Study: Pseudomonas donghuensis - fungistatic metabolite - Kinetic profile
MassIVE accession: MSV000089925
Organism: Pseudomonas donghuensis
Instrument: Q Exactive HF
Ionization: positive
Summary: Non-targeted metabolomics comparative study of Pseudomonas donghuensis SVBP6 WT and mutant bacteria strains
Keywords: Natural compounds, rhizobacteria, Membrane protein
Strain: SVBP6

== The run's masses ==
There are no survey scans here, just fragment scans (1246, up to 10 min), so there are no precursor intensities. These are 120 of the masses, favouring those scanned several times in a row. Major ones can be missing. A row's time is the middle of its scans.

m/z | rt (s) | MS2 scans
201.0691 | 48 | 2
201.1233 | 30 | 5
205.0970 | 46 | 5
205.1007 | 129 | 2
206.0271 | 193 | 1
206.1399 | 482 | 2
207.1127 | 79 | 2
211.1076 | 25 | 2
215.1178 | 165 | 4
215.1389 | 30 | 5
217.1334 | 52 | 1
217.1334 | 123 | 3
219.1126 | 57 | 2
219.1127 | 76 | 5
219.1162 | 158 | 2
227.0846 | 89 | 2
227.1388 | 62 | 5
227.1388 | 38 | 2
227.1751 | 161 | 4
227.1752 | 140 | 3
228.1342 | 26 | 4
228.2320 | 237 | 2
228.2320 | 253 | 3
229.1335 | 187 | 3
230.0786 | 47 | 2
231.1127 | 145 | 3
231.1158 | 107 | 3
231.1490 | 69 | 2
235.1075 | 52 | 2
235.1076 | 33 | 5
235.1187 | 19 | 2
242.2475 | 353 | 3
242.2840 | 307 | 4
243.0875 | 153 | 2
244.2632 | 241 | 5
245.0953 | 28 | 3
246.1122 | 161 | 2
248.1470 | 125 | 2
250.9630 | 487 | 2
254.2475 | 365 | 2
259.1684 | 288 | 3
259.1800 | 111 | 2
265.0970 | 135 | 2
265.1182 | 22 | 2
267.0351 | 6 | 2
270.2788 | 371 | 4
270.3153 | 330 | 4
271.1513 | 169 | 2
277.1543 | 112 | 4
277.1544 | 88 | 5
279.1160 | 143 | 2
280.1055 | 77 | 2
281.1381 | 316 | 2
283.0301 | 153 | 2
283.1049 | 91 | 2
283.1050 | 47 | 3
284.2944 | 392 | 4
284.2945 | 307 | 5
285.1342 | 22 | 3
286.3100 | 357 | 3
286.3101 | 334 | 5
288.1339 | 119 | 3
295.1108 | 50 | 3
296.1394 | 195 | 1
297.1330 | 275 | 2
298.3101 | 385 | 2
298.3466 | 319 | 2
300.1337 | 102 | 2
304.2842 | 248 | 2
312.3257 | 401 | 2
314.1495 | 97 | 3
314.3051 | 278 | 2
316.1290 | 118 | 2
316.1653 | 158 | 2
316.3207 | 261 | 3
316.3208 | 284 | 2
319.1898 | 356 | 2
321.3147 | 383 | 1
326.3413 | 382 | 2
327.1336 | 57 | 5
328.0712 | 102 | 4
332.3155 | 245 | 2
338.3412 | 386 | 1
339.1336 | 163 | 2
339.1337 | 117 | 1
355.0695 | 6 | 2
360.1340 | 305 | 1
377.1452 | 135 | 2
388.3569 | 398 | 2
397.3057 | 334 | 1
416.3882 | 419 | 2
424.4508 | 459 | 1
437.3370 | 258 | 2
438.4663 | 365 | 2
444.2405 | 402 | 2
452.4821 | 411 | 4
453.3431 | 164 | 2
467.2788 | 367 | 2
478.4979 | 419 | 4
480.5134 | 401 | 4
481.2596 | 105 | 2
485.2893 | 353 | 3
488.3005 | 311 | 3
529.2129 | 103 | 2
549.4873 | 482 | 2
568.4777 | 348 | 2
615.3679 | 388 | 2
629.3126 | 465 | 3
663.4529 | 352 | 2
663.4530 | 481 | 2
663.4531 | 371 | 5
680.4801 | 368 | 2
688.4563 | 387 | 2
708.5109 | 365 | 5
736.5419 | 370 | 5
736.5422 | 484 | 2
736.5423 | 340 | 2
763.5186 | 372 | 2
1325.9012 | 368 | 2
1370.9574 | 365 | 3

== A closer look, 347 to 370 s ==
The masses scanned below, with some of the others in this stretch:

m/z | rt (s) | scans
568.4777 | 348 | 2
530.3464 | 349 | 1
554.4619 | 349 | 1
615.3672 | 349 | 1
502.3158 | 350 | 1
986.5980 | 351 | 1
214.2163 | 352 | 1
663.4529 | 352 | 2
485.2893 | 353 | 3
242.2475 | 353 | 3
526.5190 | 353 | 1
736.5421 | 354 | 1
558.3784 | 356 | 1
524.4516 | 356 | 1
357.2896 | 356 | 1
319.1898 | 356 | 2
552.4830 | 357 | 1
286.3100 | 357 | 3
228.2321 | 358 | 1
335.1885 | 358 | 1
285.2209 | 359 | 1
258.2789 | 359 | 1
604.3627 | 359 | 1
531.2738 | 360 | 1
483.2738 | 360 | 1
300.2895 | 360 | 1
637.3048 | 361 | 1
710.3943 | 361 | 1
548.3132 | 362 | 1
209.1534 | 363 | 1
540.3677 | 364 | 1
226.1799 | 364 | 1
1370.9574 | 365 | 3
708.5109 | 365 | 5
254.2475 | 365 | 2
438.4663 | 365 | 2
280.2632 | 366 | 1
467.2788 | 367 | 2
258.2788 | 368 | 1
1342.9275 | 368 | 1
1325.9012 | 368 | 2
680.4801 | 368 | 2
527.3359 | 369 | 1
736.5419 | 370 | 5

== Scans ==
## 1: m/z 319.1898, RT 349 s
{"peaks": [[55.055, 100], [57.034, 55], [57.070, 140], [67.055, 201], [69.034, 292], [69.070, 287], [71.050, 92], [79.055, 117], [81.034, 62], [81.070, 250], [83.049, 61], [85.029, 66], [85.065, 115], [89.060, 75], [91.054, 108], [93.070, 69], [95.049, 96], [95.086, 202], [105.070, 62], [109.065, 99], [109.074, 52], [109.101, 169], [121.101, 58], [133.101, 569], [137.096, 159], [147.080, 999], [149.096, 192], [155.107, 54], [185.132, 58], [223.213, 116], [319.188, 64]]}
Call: Ion formula C19H27O4+; adduct and structure open.
Assigned peaks: 55.055: C4H7+; 57.034: C3H5O+; 57.070: C4H9+; 67.055: C5H7+; 69.034: C4H5O+; 69.070: C5H9+; 71.050: C4H7O+; 79.055: C6H7+; 81.034: C5H5O+; 81.070: C6H9+; 83.049: C5H7O+; 85.029: C4H5O2+; 85.065: C5H9O+; 91.054: C7H7+; 93.070: C7H9+; 95.049: C6H7O+; 95.086: C7H11+; 105.070: C8H9+; 109.065: C7H9O+; 109.101: C8H13+; 121.101: C9H13+; 133.101: C10H13+; 137.096: C9H13O+; 147.080: C10H11O+; 149.096: C10H13O+; 155.107: C9H15O2+; 185.132: C14H17+; 319.188: C19H27O4+ (precursor)

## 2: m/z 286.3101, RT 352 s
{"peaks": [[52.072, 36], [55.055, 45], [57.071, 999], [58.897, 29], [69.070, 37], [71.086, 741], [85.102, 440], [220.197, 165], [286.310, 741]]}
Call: Ion formula C18H40NO+; adduct and structure open.
Assigned peaks: 55.055: C4H7+; 57.071: C4H9+; 71.086: C5H11+; 85.102: C6H13+; 286.310: C18H40NO+ (precursor)

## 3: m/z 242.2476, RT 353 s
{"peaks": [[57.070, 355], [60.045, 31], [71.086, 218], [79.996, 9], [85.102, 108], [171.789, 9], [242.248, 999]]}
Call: Ion formula C15H32NO+; adduct and structure open.
Assigned peaks: 57.070: C4H9+; 60.045: C2H6NO+; 71.086: C5H11+; 85.102: C6H13+; 242.248: C15H32NO+ (precursor)

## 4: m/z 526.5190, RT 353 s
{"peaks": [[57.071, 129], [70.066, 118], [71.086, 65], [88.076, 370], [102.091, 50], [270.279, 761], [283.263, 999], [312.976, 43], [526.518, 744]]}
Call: Ion formula C33H68NO3+; adduct and structure open.
Assigned peaks: 57.071: C4H9+; 71.086: C5H11+; 270.279: C17H36NO+; 283.263: C18H35O2+; 526.518: C33H68NO3+ (precursor)

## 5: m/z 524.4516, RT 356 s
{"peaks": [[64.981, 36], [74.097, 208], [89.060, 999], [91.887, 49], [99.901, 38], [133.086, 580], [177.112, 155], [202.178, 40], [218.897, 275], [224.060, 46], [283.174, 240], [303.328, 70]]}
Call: Ion formula probably C28H62NO7+. Likely class: Organooxygen compounds.

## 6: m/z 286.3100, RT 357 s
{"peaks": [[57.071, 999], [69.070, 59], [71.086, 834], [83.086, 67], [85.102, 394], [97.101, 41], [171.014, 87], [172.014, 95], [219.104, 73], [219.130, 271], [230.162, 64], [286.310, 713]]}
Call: Ion formula C18H40NO+; adduct and structure open.
Assigned peaks: 57.071: C4H9+; 69.070: C5H9+; 71.086: C5H11+; 83.086: C6H11+; 85.102: C6H13+; 97.101: C7H13+; 286.310: C18H40NO+ (precursor)

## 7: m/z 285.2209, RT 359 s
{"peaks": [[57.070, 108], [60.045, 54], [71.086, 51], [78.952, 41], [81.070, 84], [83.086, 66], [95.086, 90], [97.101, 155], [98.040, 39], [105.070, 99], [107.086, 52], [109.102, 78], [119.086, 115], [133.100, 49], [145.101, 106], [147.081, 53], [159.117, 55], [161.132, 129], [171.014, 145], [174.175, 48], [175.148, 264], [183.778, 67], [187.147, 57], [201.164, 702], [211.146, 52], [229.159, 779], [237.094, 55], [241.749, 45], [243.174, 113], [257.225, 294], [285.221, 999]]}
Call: Ion formula C20H29O+; adduct and structure open.
Assigned peaks: 57.070: C4H9+; 71.086: C5H11+; 81.070: C6H9+; 83.086: C6H11+; 95.086: C7H11+; 97.101: C7H13+; 105.070: C8H9+; 107.086: C8H11+; 109.102: C8H13+; 119.086: C9H11+; 133.100: C10H13+; 145.101: C11H13+; 147.081: C10H11O+; 159.117: C12H15+; 161.132: C12H17+; 175.148: C13H19+; 201.164: C15H21+; 229.159: C16H21O+; 243.174: C17H23O+; 285.221: C20H29O+ (precursor)

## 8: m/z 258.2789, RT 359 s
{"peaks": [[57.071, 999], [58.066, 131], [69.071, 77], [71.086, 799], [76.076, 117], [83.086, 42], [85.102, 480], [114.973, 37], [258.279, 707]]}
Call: C16H36NO+; most likely C16H35NO as [M+H]+. No structure assigned.
Assigned peaks: 57.071: C4H9+; 58.066: C3H8N+; 69.071: C5H9+; 71.086: C5H11+; 76.076: C3H10NO+; 83.086: C6H11+; 85.102: C6H13+; 258.279: C16H36NO+ (precursor)

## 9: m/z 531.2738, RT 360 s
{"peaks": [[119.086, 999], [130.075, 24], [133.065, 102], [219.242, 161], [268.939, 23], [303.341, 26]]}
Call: Ion formula probably C33H39O6+.
Assigned peaks: 119.086: C9H11+; 133.065: C9H9O+

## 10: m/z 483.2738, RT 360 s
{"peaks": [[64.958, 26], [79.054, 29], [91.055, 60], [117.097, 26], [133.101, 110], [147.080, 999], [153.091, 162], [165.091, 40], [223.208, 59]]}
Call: Ion formula C29H39O6+; adduct and structure open. This scan alone may not settle the call.
Assigned peaks: 91.055: C7H7+; 133.101: C10H13+; 147.080: C10H11O+; 153.091: C9H13O2+

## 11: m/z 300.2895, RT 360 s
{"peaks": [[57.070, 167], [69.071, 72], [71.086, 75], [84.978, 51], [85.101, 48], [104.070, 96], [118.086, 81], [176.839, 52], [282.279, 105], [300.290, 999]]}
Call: Ion formula C18H38NO2+; adduct and structure open.
Assigned peaks: 57.070: C4H9+; 69.071: C5H9+; 71.086: C5H11+; 85.101: C6H13+; 104.070: C4H10NO2+; 118.086: C5H12NO2+; 282.279: C18H36NO+; 300.290: C18H38NO2+ (precursor)

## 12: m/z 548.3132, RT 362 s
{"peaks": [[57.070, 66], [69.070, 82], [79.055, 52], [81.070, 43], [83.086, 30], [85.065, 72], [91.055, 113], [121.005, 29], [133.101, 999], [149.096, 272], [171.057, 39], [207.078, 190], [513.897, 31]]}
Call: Ranked ion formulas (unconfirmed): C30H47NO6P+ 0.66. Top candidate: [M+H]+ of C30H46NO6P. Assuming C30H47NO6P+: assigned ions: 207.078 C8H16O4P+, 149.096 C10H13O+, 133.101 C10H13+, 91.055 C7H7+, 85.065 C5H9O+, 81.070 C6H9+, 79.055 C6H7+, 69.070 C5H9+, 57.070 C4H9+. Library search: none.

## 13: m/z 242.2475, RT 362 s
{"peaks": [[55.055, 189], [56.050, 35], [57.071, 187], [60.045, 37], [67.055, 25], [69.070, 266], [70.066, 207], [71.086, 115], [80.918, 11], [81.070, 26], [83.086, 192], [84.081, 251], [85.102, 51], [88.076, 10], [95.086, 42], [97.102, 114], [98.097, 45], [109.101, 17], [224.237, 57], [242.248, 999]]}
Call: C15H32NO+; most likely C15H31NO as [M+H]+. No structure assigned.
Assigned peaks: 55.055: C4H7+; 56.050: C3H6N+; 57.071: C4H9+; 60.045: C2H6NO+; 67.055: C5H7+; 69.070: C5H9+; 70.066: C4H8N+; 71.086: C5H11+; 81.070: C6H9+; 83.086: C6H11+; 84.081: C5H10N+; 85.102: C6H13+; 95.086: C7H11+; 97.102: C7H13+; 98.097: C6H12N+; 109.101: C8H13+; 224.237: C15H30N+; 242.248: C15H32NO+ (precursor)

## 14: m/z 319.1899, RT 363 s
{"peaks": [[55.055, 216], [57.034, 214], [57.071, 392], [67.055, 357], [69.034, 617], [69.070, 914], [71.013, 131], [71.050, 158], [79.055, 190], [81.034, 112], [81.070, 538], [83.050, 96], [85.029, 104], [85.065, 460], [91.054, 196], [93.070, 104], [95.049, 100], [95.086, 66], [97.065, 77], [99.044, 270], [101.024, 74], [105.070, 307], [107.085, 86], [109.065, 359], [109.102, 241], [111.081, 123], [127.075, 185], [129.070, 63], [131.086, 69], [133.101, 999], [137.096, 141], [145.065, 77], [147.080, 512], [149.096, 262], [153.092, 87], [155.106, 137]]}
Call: C19H27O4+; most likely C19H26O4 as [M+H]+. No structure assigned.
Assigned peaks: 55.055: C4H7+; 57.034: C3H5O+; 57.071: C4H9+; 67.055: C5H7+; 69.034: C4H5O+; 69.070: C5H9+; 71.013: C3H3O2+; 71.050: C4H7O+; 79.055: C6H7+; 81.034: C5H5O+; 81.070: C6H9+; 83.050: C5H7O+; 85.029: C4H5O2+; 85.065: C5H9O+; 91.054: C7H7+; 93.070: C7H9+; 95.049: C6H7O+; 95.086: C7H11+; 97.065: C6H9O+; 99.044: C5H7O2+; 101.024: C4H5O3+; 105.070: C8H9+; 107.085: C8H11+; 109.065: C7H9O+; 109.102: C8H13+; 111.081: C7H11O+; 127.075: C7H11O2+; 129.070: C10H9+; 131.086: C10H11+; 133.101: C10H13+; 137.096: C9H13O+; 145.065: C10H9O+; 147.080: C10H11O+; 149.096: C10H13O+; 153.092: C9H13O2+; 155.106: C9H15O2+

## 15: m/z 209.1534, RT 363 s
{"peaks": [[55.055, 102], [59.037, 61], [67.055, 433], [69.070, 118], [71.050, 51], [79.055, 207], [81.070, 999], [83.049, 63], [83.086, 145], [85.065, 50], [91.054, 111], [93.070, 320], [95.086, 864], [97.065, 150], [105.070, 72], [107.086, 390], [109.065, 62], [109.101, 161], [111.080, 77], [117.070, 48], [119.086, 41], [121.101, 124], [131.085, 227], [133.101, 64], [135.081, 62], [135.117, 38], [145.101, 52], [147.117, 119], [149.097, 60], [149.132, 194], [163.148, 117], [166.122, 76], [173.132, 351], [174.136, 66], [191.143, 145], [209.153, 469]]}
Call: Ion formula C13H21O2+; adduct and structure open.
Assigned peaks: 55.055: C4H7+; 67.055: C5H7+; 69.070: C5H9+; 71.050: C4H7O+; 79.055: C6H7+; 81.070: C6H9+; 83.049: C5H7O+; 83.086: C6H11+; 85.065: C5H9O+; 91.054: C7H7+; 93.070: C7H9+; 95.086: C7H11+; 97.065: C6H9O+; 105.070: C8H9+; 107.086: C8H11+; 109.065: C7H9O+; 109.101: C8H13+; 111.080: C7H11O+; 119.086: C9H11+; 121.101: C9H13+; 131.085: C10H11+; 133.101: C10H13+; 135.081: C9H11O+; 145.101: C11H13+; 147.117: C11H15+; 149.097: C10H13O+; 149.132: C11H17+; 163.148: C12H19+; 173.132: C13H17+; 191.143: C13H19O+; 209.153: C13H21O2+ (precursor)

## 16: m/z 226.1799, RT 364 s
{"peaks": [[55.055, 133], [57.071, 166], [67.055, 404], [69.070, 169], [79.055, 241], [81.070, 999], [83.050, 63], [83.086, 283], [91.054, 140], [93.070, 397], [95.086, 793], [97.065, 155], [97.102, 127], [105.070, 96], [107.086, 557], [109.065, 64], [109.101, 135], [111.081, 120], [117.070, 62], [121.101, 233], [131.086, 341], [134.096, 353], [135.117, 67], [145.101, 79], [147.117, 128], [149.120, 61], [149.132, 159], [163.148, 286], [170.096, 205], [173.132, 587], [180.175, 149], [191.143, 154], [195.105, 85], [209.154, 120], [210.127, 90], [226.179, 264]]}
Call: Ion formula C13H24NO2+; adduct and structure open.
Assigned peaks: 55.055: C4H7+; 57.071: C4H9+; 67.055: C5H7+; 69.070: C5H9+; 79.055: C6H7+; 81.070: C6H9+; 83.050: C5H7O+; 83.086: C6H11+; 91.054: C7H7+; 93.070: C7H9+; 95.086: C7H11+; 97.065: C6H9O+; 97.102: C7H13+; 105.070: C8H9+; 107.086: C8H11+; 109.065: C7H9O+; 109.101: C8H13+; 111.081: C7H11O+; 117.070: C9H9+; 121.101: C9H13+; 131.086: C10H11+; 135.117: C10H15+; 145.101: C11H13+; 147.117: C11H15+; 149.132: C11H17+; 163.148: C12H19+; 173.132: C13H17+; 180.175: C12H22N+; 191.143: C13H19O+; 209.154: C13H21O2+; 226.179: C13H24NO2+ (precursor)

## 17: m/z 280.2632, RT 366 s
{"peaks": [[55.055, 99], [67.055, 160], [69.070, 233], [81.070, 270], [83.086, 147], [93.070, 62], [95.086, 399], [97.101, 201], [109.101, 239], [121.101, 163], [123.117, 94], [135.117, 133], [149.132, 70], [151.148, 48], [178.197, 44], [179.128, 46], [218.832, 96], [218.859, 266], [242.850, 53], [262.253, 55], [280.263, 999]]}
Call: Ion formula C18H34NO+; adduct and structure open.
Assigned peaks: 55.055: C4H7+; 67.055: C5H7+; 69.070: C5H9+; 81.070: C6H9+; 83.086: C6H11+; 93.070: C7H9+; 95.086: C7H11+; 97.101: C7H13+; 109.101: C8H13+; 121.101: C9H13+; 123.117: C9H15+; 135.117: C10H15+; 149.132: C11H17+; 151.148: C11H19+; 262.253: C18H32N+; 280.263: C18H34NO+ (precursor)

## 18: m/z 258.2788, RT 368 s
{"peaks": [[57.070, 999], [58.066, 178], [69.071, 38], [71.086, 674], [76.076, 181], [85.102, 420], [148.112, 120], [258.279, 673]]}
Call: C16H36NO+; most likely C16H35NO as [M+H]+. No structure assigned.
Assigned peaks: 57.070: C4H9+; 58.066: C3H8N+; 71.086: C5H11+; 76.076: C3H10NO+; 85.102: C6H13+; 258.279: C16H36NO+ (precursor)

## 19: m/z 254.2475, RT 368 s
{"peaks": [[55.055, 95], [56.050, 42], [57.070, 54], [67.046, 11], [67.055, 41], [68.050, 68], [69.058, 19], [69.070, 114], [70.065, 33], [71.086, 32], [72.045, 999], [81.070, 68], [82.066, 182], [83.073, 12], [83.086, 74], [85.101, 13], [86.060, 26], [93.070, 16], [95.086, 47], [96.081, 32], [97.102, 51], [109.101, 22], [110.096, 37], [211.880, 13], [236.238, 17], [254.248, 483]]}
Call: C16H32NO+; most likely C16H31NO as [M+H]+. No structure assigned.
Assigned peaks: 55.055: C4H7+; 56.050: C3H6N+; 57.070: C4H9+; 67.055: C5H7+; 68.050: C4H6N+; 69.070: C5H9+; 72.045: C3H6NO+; 81.070: C6H9+; 82.066: C5H8N+; 83.086: C6H11+; 95.086: C7H11+; 97.102: C7H13+; 254.248: C16H32NO+ (precursor)
Possible structures for C16H31NO [M+H]+ (probability): 0.21 CCCCCCCCCCCCCC=CC=NO (in silico); 0.79 other

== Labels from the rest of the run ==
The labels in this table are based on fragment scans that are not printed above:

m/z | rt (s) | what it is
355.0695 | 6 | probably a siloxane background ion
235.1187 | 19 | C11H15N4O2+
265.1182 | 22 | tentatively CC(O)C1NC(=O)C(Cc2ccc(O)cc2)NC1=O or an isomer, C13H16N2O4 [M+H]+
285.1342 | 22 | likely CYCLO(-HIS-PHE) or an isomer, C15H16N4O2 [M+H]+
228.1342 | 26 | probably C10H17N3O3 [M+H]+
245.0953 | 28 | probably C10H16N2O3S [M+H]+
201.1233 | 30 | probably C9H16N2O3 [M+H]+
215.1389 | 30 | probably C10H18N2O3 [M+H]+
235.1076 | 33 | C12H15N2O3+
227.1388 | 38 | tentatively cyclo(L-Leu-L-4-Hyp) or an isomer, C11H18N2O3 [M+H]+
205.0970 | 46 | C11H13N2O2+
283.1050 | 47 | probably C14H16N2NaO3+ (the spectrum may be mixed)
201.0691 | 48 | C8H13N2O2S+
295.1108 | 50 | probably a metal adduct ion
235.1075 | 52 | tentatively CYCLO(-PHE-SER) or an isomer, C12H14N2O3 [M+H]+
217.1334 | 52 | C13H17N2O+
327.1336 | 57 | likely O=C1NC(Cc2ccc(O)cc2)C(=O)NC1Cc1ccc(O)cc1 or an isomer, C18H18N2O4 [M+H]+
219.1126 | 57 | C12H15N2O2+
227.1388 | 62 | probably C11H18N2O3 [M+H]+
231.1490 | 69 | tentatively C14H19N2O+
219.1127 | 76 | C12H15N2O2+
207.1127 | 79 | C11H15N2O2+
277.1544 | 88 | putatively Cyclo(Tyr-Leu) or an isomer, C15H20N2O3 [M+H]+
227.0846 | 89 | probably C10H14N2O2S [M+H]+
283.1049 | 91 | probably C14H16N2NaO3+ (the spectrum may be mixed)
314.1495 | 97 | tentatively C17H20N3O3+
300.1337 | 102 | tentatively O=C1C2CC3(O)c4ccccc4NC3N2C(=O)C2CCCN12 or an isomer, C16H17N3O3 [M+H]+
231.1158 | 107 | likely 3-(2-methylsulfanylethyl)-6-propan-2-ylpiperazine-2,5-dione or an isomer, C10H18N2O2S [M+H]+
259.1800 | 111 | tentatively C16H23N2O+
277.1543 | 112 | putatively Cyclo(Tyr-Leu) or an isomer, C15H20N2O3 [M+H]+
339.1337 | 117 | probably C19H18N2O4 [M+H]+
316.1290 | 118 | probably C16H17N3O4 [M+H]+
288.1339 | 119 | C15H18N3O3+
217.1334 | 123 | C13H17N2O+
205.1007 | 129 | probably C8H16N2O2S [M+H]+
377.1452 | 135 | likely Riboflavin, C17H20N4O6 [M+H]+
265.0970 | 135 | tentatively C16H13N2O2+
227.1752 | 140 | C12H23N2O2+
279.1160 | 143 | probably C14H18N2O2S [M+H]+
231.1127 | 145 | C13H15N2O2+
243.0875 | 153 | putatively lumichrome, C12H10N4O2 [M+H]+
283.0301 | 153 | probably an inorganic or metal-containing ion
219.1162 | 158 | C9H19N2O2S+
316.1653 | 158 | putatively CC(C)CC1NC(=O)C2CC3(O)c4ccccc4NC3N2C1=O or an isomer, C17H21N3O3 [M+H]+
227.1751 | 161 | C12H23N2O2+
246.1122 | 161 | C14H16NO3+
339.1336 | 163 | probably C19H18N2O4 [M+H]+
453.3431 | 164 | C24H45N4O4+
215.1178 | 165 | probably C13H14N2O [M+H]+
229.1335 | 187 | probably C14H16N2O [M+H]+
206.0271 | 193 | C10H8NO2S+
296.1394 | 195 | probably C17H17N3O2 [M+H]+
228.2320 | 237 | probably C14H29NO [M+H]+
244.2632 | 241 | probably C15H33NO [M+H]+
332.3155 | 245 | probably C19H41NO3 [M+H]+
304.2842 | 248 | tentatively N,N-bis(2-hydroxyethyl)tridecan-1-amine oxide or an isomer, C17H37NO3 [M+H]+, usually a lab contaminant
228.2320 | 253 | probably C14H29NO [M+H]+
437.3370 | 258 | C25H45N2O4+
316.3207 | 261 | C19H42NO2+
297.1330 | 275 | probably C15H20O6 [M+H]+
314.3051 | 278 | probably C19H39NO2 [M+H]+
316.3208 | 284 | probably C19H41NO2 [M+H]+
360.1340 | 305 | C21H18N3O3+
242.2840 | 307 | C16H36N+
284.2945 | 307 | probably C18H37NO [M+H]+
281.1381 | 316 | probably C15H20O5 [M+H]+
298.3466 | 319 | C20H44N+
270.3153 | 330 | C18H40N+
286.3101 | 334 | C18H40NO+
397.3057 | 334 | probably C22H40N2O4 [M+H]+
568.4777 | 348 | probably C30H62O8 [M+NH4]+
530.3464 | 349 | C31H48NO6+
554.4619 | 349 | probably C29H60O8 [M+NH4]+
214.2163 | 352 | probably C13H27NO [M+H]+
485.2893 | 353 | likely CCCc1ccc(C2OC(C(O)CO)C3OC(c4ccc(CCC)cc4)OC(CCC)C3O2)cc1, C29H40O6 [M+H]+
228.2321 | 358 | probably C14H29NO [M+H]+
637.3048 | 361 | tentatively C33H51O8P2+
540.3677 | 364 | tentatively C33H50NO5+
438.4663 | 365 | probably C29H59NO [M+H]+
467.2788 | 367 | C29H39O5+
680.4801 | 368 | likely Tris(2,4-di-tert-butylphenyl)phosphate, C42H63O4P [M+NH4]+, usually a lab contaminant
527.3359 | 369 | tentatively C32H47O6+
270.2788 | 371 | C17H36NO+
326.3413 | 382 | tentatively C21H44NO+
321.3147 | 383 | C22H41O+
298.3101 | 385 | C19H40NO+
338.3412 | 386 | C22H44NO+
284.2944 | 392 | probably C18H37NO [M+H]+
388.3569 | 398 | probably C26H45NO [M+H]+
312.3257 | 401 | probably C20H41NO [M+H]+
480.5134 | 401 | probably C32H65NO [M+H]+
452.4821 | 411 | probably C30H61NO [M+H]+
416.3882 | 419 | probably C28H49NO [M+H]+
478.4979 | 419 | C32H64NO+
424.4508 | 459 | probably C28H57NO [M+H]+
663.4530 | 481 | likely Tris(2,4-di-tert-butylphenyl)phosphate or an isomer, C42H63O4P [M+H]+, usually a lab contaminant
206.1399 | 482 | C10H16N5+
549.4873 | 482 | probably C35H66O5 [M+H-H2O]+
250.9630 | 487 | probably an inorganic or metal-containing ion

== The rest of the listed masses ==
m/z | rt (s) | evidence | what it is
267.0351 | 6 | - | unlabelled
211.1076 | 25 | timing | probably [M+H-NH3]+ of the molecule that gives 228.1342 (C10H17N3O3)
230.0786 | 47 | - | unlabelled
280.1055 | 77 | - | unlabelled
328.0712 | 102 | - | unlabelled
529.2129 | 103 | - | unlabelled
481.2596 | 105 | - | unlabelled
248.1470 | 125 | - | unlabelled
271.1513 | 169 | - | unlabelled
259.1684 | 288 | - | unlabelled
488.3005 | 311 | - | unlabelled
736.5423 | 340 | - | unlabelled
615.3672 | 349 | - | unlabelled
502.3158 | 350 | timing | probably [M+NH4]+ of the molecule that gives 485.2893 (C29H40O6)
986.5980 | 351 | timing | probably [2M+NH4]+ of the molecule that gives 485.2893 (C29H40O6)
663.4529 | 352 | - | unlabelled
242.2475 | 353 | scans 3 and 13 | probably C15H31NO [M+H]+
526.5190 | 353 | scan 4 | C33H68NO3+
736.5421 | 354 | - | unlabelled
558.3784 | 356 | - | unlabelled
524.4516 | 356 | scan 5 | tentatively C28H62NO7+
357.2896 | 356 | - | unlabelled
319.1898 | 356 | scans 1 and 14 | probably C19H26O4 [M+H]+
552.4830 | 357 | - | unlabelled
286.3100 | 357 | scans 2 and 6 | C18H40NO+
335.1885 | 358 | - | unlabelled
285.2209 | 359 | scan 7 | C20H29O+
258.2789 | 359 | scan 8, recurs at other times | probably C16H35NO [M+H]+ (perhaps background, or a peak's tail)
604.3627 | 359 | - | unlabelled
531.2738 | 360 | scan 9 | tentatively C33H39O6+
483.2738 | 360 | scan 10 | probably C29H39O6+
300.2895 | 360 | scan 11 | C18H38NO2+
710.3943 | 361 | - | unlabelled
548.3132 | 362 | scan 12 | unlabelled
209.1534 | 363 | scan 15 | C13H21O2+
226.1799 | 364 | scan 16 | C13H24NO2+
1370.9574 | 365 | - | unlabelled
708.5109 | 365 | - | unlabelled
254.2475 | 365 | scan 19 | probably C16H31NO [M+H]+
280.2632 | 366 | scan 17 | C18H34NO+
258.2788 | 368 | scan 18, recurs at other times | probably C16H35NO [M+H]+ (perhaps background, or a peak's tail)
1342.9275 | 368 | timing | probably [2M+NH4]+ of the molecule that gives 680.4801 (likely Tris(2,4-di-tert-butylphenyl)phosphate), usually a lab contaminant
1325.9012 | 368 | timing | probably [2M+H]+ of the molecule that gives 680.4801 (likely Tris(2,4-di-tert-butylphenyl)phosphate), usually a lab contaminant
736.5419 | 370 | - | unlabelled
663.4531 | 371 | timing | probably [M+H]+ of the molecule that gives 680.4801 (likely Tris(2,4-di-tert-butylphenyl)phosphate), usually a lab contaminant
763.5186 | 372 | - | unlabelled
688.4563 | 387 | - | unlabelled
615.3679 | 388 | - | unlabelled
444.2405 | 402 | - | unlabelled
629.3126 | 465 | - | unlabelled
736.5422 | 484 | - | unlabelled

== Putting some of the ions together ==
- At 26 s, 2 masses probably come from one molecule, C10H17N3O3: 228.1342 [M+H]+ and 211.1076 [M+H-NH3]+.
- At 353 s, 3 masses probably come from one molecule, likely CCCc1ccc(C2OC(C(O)CO)C3OC(c4ccc(CCC)cc4)OC(CCC)C3O2)cc1 (C29H40O6): 485.2893 [M+H]+, 502.3158 [M+NH4]+ and 986.5980 [2M+NH4]+.
- At 368 s, 4 masses probably come from one molecule, likely Tris(2,4-di-tert-butylphenyl)phosphate (C42H63O4P), usually a lab contaminant: 680.4801 [M+NH4]+, 663.4531 [M+H]+, 1325.9012 [2M+H]+ and 1342.9275 [2M+NH4]+.